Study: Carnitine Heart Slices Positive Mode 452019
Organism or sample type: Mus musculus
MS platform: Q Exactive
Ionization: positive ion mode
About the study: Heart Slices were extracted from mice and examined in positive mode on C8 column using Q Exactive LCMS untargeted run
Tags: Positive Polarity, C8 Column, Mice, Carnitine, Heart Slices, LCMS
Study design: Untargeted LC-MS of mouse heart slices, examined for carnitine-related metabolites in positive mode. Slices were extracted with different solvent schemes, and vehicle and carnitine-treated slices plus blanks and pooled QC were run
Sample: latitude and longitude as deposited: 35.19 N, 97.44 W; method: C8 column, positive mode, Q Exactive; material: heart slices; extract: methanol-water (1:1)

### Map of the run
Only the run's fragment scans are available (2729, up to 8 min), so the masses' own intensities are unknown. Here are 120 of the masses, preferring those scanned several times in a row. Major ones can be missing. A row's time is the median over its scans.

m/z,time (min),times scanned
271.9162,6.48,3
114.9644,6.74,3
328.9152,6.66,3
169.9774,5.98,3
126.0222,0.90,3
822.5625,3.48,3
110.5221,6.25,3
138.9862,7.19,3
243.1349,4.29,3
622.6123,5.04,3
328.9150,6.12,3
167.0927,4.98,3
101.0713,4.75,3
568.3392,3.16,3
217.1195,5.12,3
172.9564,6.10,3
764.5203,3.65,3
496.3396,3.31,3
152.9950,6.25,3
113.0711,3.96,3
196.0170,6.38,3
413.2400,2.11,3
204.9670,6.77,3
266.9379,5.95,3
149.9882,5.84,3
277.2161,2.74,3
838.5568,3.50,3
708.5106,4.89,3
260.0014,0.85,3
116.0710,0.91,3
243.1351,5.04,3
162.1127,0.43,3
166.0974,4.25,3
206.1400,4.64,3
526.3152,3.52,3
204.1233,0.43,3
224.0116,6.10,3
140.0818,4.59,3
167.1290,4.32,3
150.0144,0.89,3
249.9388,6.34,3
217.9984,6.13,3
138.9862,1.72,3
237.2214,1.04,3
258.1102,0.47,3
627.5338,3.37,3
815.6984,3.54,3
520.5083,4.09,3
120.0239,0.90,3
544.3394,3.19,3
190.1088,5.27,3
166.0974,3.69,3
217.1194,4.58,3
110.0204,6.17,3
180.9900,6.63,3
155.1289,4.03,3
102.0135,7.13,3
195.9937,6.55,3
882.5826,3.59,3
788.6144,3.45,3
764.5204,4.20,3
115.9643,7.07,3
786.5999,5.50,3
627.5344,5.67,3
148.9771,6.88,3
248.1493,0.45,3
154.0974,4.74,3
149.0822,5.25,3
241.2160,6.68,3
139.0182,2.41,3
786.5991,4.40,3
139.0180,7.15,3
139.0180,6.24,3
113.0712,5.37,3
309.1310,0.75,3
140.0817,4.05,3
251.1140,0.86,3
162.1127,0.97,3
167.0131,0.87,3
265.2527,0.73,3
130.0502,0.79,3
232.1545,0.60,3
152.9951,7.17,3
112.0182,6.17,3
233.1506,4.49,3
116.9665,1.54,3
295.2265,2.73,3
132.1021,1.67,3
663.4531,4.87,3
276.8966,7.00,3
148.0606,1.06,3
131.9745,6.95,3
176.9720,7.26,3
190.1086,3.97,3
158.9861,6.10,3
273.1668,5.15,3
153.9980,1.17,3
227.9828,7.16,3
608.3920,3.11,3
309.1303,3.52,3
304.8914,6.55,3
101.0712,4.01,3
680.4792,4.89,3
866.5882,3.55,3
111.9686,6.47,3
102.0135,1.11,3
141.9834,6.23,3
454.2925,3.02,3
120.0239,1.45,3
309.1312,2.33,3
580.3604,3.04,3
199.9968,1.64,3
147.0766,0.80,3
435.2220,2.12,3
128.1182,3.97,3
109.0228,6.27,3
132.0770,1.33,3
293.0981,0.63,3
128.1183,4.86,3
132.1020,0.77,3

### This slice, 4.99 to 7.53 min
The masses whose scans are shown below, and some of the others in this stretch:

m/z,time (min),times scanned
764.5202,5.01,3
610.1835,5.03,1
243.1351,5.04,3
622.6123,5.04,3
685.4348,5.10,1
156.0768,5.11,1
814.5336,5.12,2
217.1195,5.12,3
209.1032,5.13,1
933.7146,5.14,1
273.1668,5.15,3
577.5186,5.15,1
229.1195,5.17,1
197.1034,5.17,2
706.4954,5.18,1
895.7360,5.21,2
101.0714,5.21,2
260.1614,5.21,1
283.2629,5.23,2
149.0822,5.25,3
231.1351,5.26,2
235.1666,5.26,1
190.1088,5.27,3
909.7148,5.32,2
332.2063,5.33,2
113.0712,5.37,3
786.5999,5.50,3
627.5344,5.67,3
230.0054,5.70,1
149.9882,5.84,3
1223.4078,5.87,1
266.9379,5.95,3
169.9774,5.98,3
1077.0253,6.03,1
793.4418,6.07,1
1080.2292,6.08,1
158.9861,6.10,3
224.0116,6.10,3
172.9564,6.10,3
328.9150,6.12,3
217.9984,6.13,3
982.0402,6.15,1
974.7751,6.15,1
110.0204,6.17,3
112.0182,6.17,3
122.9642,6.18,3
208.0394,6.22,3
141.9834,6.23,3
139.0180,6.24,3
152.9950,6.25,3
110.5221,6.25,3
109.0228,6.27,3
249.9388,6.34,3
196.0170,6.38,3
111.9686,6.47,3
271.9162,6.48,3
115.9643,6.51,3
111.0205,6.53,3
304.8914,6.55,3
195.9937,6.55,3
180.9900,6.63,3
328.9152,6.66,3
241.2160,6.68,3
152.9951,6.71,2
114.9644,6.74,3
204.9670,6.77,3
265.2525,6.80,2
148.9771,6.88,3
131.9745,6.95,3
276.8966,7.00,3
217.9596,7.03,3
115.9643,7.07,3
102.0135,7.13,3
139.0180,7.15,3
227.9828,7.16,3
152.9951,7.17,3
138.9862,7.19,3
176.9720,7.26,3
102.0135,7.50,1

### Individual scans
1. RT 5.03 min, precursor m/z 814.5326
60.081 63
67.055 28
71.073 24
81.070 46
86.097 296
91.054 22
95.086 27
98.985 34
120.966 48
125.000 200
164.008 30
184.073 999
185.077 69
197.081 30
Ion formula probably C45H78NNaO8P+. Another ion of the same compound would help confirm this.
Peak formulas, by exact mass: m/z 60.081 C3H10N+; m/z 81.070 C6H9+; m/z 86.097 C5H12N+

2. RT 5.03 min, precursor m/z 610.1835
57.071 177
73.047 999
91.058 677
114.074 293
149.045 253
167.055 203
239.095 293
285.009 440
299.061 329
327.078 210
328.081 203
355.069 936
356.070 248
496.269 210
Likely siloxane background ion.

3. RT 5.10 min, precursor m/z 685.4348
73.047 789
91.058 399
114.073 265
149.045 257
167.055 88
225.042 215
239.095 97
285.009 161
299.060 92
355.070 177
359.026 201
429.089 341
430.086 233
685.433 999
Likely siloxane background ion.

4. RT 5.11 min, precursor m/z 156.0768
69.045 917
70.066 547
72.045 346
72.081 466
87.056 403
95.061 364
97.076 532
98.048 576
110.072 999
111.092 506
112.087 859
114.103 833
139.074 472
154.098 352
Tentatively histidine, NC(Cc1c[nH]cn1)C(=O)O (C6H9N3O2, [M+H]+).
Structure candidates for C6H9N3O2 [M+H]+, most likely first: histidine, NC(Cc1c[nH]cn1)C(=O)O, p=0.59; other, p=0.41
Peak formulas, by exact mass: m/z 69.045 C3H5N2+; m/z 70.066 C4H8N+; m/z 72.045 C3H6NO+; m/z 72.081 C4H10N+; m/z 87.056 C3H7N2O+; m/z 95.061 C5H7N2+; m/z 97.076 C5H9N2+; m/z 110.072 C5H8N3+; m/z 112.087 C5H10N3+; m/z 139.074 C6H9N3O+•

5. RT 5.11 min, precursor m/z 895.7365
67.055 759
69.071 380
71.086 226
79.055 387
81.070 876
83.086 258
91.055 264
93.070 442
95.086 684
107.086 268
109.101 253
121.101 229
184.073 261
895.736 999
Low-mass fragments fit 121.101 C9H13+, 109.101 C8H13+, 107.086 C8H11+, 95.086 C7H11+, 93.070 C7H9+, 91.055 C7H7+, 83.086 C6H11+, 81.070 C6H9+, 79.055 C6H7+, 71.086 C5H11+, 69.071 C5H9+, 67.055 C5H7+. Often a marker: 91.055 (benzyl or tropylium); isomers are possible.

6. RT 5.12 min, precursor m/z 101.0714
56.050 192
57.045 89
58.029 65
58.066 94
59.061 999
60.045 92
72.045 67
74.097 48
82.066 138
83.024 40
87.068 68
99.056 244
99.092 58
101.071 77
Likely formula C4H8N2O ([M+H]+, ion C4H9N2O+).
Peak formulas, by exact mass: m/z 56.050 C3H6N+; m/z 57.045 C2H5N2+; m/z 58.029 C2H4NO+; m/z 58.066 C3H8N+; m/z 59.061 C2H7N2+; m/z 60.045 C2H6NO+; m/z 72.045 C3H6NO+; m/z 101.071 precursor

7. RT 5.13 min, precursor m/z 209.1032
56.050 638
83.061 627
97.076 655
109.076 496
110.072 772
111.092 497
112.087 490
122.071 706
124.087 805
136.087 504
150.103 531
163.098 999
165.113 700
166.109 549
Ion formula C9H13N4O2+; adduct and structure open. A better scan would help confirm this.
Structure candidates for C9H14N4O3 [M+H-H2O]+, most likely first: Carnosine, NCCC(=O)NC(Cc1cnc[nH]1)C(=O)O, p=0.20; other, p=0.80
Peak formulas, by exact mass: m/z 56.050 C3H6N+; m/z 83.061 C4H7N2+; m/z 97.076 C5H9N2+; m/z 109.076 C6H9N2+; m/z 110.072 C5H8N3+; m/z 111.092 C6H11N2+; m/z 112.087 C5H10N3+; m/z 122.071 C6H8N3+; m/z 124.087 C6H10N3+; m/z 136.087 C7H10N3+; m/z 150.103 C8H12N3+; m/z 163.098 C8H11N4+; m/z 165.113 C8H13N4+

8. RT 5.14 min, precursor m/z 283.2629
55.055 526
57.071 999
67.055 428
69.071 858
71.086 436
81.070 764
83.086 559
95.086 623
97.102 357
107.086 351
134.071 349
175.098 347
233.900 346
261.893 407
Likely formula C18H34O2 ([M+H]+, ion C18H35O2+). Likely class: Fatty Acyls.
Peak formulas, by exact mass: m/z 55.055 C4H7+; m/z 57.071 C4H9+; m/z 67.055 C5H7+; m/z 69.071 C5H9+; m/z 71.086 C5H11+; m/z 81.070 C6H9+; m/z 83.086 C6H11+; m/z 95.086 C7H11+; m/z 97.102 C7H13+; m/z 107.086 C8H11+

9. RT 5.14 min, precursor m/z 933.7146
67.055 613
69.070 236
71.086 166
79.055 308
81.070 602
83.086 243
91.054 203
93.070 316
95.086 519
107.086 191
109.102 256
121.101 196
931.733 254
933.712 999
Low-mass fragments fit 121.101 C9H13+, 109.102 C8H13+, 107.086 C8H11+, 95.086 C7H11+, 93.070 C7H9+, 91.054 C7H7+, 83.086 C6H11+, 81.070 C6H9+, 79.055 C6H7+, 71.086 C5H11+, 69.070 C5H9+, 67.055 C5H7+. Often a marker: 91.054 (benzyl or tropylium); isomers are possible.

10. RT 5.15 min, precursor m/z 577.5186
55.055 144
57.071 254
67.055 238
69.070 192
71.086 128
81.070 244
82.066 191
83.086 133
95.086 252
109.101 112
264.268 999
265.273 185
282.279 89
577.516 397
Ion formula probably C37H69O4+.
Peak formulas, by exact mass: m/z 55.055 C4H7+; m/z 57.071 C4H9+; m/z 67.055 C5H7+; m/z 69.070 C5H9+; m/z 71.086 C5H11+; m/z 81.070 C6H9+; m/z 83.086 C6H11+; m/z 95.086 C7H11+; m/z 109.101 C8H13+; m/z 577.516 precursor

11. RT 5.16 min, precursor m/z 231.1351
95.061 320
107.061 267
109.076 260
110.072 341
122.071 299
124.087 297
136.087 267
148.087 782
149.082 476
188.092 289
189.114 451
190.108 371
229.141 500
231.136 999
Ion formula probably C11H15N6+. Another ion of the same compound would help confirm this.
Peak formulas, by exact mass: m/z 95.061 C5H7N2+; m/z 107.061 C6H7N2+; m/z 109.076 C6H9N2+; m/z 110.072 C5H8N3+; m/z 122.071 C6H8N3+; m/z 124.087 C6H10N3+; m/z 136.087 C7H10N3+; m/z 148.087 C8H10N3+; m/z 149.082 C7H9N4+; m/z 189.114 C10H13N4+; m/z 190.108 C9H12N5+; m/z 231.136 precursor

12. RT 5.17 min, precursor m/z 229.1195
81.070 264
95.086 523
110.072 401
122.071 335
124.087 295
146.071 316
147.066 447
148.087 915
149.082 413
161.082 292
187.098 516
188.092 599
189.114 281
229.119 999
Ion formula probably C13H18NaO2+. Another ion of the same compound would help confirm this.

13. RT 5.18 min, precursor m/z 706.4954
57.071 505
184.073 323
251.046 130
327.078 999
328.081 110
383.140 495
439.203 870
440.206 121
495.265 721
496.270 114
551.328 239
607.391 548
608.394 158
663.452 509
Low-mass fragments fit 57.071 C4H9+.

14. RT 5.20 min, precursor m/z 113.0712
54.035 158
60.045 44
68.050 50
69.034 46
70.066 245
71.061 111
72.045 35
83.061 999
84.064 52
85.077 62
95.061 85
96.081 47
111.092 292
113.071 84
Likely formula C5H8N2O ([M+H]+, ion C5H9N2O+).
Structure candidates for C5H8N2O [M+H]+, most likely first: 2H-pyrimidin-1-ylmethanol, OCN1C=CC=NC1, p=0.05; 3-(2-oxoethylamino)propanenitrile, N#CCCNCC=O, p=0.05; other, p=0.90
Peak formulas, by exact mass: m/z 54.035 C3H4N+; m/z 60.045 C2H6NO+; m/z 68.050 C4H6N+; m/z 69.034 C4H5O+; m/z 70.066 C4H8N+; m/z 71.061 C3H7N2+; m/z 83.061 C4H7N2+; m/z 85.077 C4H9N2+; m/z 95.061 C5H7N2+; m/z 113.071 precursor

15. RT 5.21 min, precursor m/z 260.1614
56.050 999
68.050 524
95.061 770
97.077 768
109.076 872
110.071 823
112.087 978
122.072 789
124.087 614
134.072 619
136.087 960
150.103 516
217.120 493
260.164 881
Ion formula probably C12H18N7+. Another ion of the same compound would help confirm this.
Peak formulas, by exact mass: m/z 56.050 C3H6N+; m/z 68.050 C4H6N+; m/z 95.061 C5H7N2+; m/z 97.077 C5H9N2+; m/z 109.076 C6H9N2+; m/z 110.071 C5H8N3+; m/z 112.087 C5H10N3+; m/z 122.072 C6H8N3+; m/z 124.087 C6H10N3+; m/z 134.072 C7H8N3+; m/z 136.087 C7H10N3+; m/z 150.103 C8H12N3+; m/z 217.120 C10H13N6+; m/z 260.164 precursor

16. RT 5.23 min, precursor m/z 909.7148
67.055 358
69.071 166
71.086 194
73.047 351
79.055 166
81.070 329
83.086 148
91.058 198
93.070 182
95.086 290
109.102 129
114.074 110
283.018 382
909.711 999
Low-mass fragments fit 109.102 C8H13+, 95.086 C7H11+, 93.070 C7H9+, 83.086 C6H11+, 81.070 C6H9+, 79.055 C6H7+, 71.086 C5H11+, 69.071 C5H9+, 67.055 C5H7+.

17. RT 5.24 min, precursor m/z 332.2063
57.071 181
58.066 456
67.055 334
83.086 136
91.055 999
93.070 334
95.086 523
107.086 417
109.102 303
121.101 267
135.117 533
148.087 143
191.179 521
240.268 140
Ion formula probably C16H30NO6+. The call may need more than this one scan.
Peak formulas, by exact mass: m/z 57.071 C4H9+; m/z 58.066 C3H8N+; m/z 67.055 C5H7+; m/z 83.086 C6H11+; m/z 91.055 C7H7+; m/z 93.070 C7H9+; m/z 95.086 C7H11+; m/z 107.086 C8H11+; m/z 109.102 C8H13+; m/z 121.101 C9H13+; m/z 135.117 C10H15+; m/z 191.179 C14H23+

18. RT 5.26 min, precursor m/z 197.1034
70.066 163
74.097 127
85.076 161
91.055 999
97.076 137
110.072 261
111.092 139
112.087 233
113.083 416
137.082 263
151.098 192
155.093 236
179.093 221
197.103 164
Likely formula C8H12N4O2 ([M+H]+, ion C8H13N4O2+). A better scan would help confirm this.
Peak formulas, by exact mass: m/z 70.066 C4H8N+; m/z 85.076 C4H9N2+; m/z 97.076 C5H9N2+; m/z 110.072 C5H8N3+; m/z 111.092 C6H11N2+; m/z 112.087 C5H10N3+; m/z 113.083 C4H9N4+; m/z 137.082 C6H9N4+; m/z 151.098 C7H11N4+; m/z 155.093 C6H11N4O+; m/z 179.093 C8H11N4O+; m/z 197.103 precursor

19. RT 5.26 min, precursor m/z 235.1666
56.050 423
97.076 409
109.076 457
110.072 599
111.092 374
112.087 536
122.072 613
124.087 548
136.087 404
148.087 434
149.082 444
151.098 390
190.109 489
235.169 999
Ion formula probably C11H19N6+. Another ion of the same compound would help confirm this.
Peak formulas, by exact mass: m/z 56.050 C3H6N+; m/z 97.076 C5H9N2+; m/z 109.076 C6H9N2+; m/z 110.072 C5H8N3+; m/z 111.092 C6H11N2+; m/z 112.087 C5H10N3+; m/z 122.072 C6H8N3+; m/z 124.087 C6H10N3+; m/z 136.087 C7H10N3+; m/z 148.087 C8H10N3+; m/z 149.082 C7H9N4+; m/z 151.098 C7H11N4+; m/z 190.109 C9H12N5+; m/z 235.169 precursor

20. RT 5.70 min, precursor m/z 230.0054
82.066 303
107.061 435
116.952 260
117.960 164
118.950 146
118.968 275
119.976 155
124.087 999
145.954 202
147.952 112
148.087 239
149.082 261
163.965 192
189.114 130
Unassigned.

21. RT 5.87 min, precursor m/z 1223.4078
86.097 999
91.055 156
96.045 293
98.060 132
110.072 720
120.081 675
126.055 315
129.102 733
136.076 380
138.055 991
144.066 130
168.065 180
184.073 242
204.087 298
Low-mass fragments fit 144.066 C6H10NO3+, 120.081 C8H10N+, 110.072 C5H8N3+, 98.060 C5H8NO+, 96.045 C5H6NO+, 91.055 C7H7+, 86.097 C5H12N+. Often a marker: 120.081 (phenylalanine immonium), 110.072 (histidine immonium), 91.055 (benzyl or tropylium); isomers are possible.

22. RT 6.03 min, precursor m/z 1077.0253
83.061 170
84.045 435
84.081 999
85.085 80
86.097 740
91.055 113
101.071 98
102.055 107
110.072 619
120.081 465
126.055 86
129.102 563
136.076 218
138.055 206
Low-mass fragments fit 126.055 C6H8NO2+, 120.081 C8H10N+, 110.072 C5H8N3+, 102.055 C4H8NO2+, 101.071 C4H9N2O+, 91.055 C7H7+, 86.097 C5H12N+, 84.081 C5H10N+, 84.045 C4H6NO+, 83.061 C4H7N2+. Often a marker: 120.081 (phenylalanine immonium), 110.072 (histidine immonium), 86.097 (leucine or isoleucine immonium); isomers are possible.

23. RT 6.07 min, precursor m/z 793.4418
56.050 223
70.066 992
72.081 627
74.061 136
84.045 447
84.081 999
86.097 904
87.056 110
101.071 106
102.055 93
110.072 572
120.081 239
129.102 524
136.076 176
Low-mass fragments fit 120.081 C8H10N+, 110.072 C5H8N3+, 102.055 C4H8NO2+, 101.071 C4H9N2O+, 87.056 C3H7N2O+, 86.097 C5H12N+, 84.081 C5H10N+, 84.045 C4H6NO+, 74.061 C3H8NO+, 72.081 C4H10N+, 70.066 C4H8N+, 56.050 C3H6N+. Often a marker: 120.081 (phenylalanine immonium), 110.072 (histidine immonium), 84.081 (lysine or pipecolate immonium); isomers are possible.

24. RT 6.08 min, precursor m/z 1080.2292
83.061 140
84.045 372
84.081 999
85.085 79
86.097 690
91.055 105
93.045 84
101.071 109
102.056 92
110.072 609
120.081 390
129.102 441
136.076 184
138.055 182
Low-mass fragments fit 120.081 C8H10N+, 110.072 C5H8N3+, 102.056 C4H8NO2+, 101.071 C4H9N2O+, 93.045 C5H5N2+, 91.055 C7H7+, 86.097 C5H12N+, 84.081 C5H10N+, 84.045 C4H6NO+, 83.061 C4H7N2+. Often a marker: 120.081 (phenylalanine immonium), 110.072 (histidine immonium), 86.097 (leucine or isoleucine immonium); isomers are possible.

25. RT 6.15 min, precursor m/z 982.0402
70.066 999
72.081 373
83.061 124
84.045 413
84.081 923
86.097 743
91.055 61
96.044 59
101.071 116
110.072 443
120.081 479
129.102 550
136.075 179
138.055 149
Low-mass fragments fit 120.081 C8H10N+, 110.072 C5H8N3+, 101.071 C4H9N2O+, 91.055 C7H7+, 86.097 C5H12N+, 84.081 C5H10N+, 84.045 C4H6NO+, 83.061 C4H7N2+, 72.081 C4H10N+, 70.066 C4H8N+. Often a marker: 120.081 (phenylalanine immonium), 110.072 (histidine immonium), 86.097 (leucine or isoleucine immonium); isomers are possible.

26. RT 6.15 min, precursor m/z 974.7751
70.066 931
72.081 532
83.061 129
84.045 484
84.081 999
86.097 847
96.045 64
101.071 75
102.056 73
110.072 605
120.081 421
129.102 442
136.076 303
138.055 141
Low-mass fragments fit 136.076 C8H10NO+, 120.081 C8H10N+, 110.072 C5H8N3+, 102.056 C4H8NO2+, 101.071 C4H9N2O+, 96.045 C5H6NO+, 86.097 C5H12N+, 84.081 C5H10N+, 84.045 C4H6NO+, 83.061 C4H7N2+, 72.081 C4H10N+, 70.066 C4H8N+. Often a marker: 136.076 (tyrosine immonium), 120.081 (phenylalanine immonium), 110.072 (histidine immonium); isomers are possible.

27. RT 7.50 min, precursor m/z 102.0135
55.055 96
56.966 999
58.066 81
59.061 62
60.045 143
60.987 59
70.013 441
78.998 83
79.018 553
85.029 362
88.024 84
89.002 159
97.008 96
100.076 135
No confident match or formula.

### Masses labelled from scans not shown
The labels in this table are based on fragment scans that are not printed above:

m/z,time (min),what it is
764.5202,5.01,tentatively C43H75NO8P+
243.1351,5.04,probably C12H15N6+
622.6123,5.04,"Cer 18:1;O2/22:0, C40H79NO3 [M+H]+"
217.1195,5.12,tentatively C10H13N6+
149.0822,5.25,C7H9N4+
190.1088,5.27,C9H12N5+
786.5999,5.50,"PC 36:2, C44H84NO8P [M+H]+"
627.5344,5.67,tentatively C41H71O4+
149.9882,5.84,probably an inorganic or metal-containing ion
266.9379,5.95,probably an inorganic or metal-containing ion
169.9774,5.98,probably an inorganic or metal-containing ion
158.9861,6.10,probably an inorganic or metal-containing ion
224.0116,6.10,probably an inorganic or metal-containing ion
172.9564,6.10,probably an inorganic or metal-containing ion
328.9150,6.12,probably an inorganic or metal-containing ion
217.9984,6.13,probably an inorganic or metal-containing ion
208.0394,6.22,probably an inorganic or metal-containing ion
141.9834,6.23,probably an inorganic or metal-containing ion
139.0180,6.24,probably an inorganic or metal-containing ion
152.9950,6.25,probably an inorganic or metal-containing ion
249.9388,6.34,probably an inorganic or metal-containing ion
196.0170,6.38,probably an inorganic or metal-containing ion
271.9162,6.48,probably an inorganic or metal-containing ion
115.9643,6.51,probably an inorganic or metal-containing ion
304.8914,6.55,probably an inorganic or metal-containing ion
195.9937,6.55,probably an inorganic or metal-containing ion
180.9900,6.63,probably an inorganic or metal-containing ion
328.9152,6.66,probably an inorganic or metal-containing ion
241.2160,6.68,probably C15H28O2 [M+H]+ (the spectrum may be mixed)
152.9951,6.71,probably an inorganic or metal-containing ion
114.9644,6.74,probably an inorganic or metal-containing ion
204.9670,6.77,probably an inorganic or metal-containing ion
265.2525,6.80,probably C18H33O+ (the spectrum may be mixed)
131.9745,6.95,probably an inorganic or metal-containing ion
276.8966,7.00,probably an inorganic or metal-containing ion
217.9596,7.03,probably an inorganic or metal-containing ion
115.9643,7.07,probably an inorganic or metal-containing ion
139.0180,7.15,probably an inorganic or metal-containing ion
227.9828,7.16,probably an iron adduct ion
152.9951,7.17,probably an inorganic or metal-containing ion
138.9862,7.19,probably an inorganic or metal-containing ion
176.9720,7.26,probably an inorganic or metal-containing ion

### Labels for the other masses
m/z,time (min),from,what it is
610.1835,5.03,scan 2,probably a siloxane background ion
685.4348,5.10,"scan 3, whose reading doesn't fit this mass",not assigned
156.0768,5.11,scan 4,"tentatively histidine, C6H9N3O2 [M+H]+"
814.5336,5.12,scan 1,tentatively C45H78NNaO8P+
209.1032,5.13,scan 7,probably C9H13N4O2+
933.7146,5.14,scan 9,not assigned
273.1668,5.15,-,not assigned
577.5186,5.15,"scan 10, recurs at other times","tentatively C37H69O4+ (perhaps background, or a peak's tail)"
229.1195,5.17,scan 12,tentatively C13H18NaO2+
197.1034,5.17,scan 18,probably C8H12N4O2 [M+H]+
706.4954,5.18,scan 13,not assigned
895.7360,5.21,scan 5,not assigned
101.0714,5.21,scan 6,probably C4H8N2O [M+H]+
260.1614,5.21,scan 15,tentatively C12H18N7+
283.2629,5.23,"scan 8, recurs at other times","probably C18H34O2 [M+H]+ (perhaps background, or a peak's tail)"
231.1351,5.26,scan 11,tentatively C11H15N6+
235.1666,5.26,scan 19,tentatively C11H19N6+
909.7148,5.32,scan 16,not assigned
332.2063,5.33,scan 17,tentatively C16H30NO6+
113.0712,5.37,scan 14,probably C5H8N2O [M+H]+
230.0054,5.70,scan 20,not assigned
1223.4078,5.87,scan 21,not assigned
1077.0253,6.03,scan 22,not assigned
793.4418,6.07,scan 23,not assigned
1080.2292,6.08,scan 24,not assigned
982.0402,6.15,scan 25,not assigned
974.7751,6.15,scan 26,not assigned
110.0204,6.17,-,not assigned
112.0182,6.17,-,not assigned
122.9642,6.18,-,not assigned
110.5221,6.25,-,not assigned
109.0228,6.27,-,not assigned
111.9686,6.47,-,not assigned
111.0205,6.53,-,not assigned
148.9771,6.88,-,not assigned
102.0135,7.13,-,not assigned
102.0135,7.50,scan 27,not assigned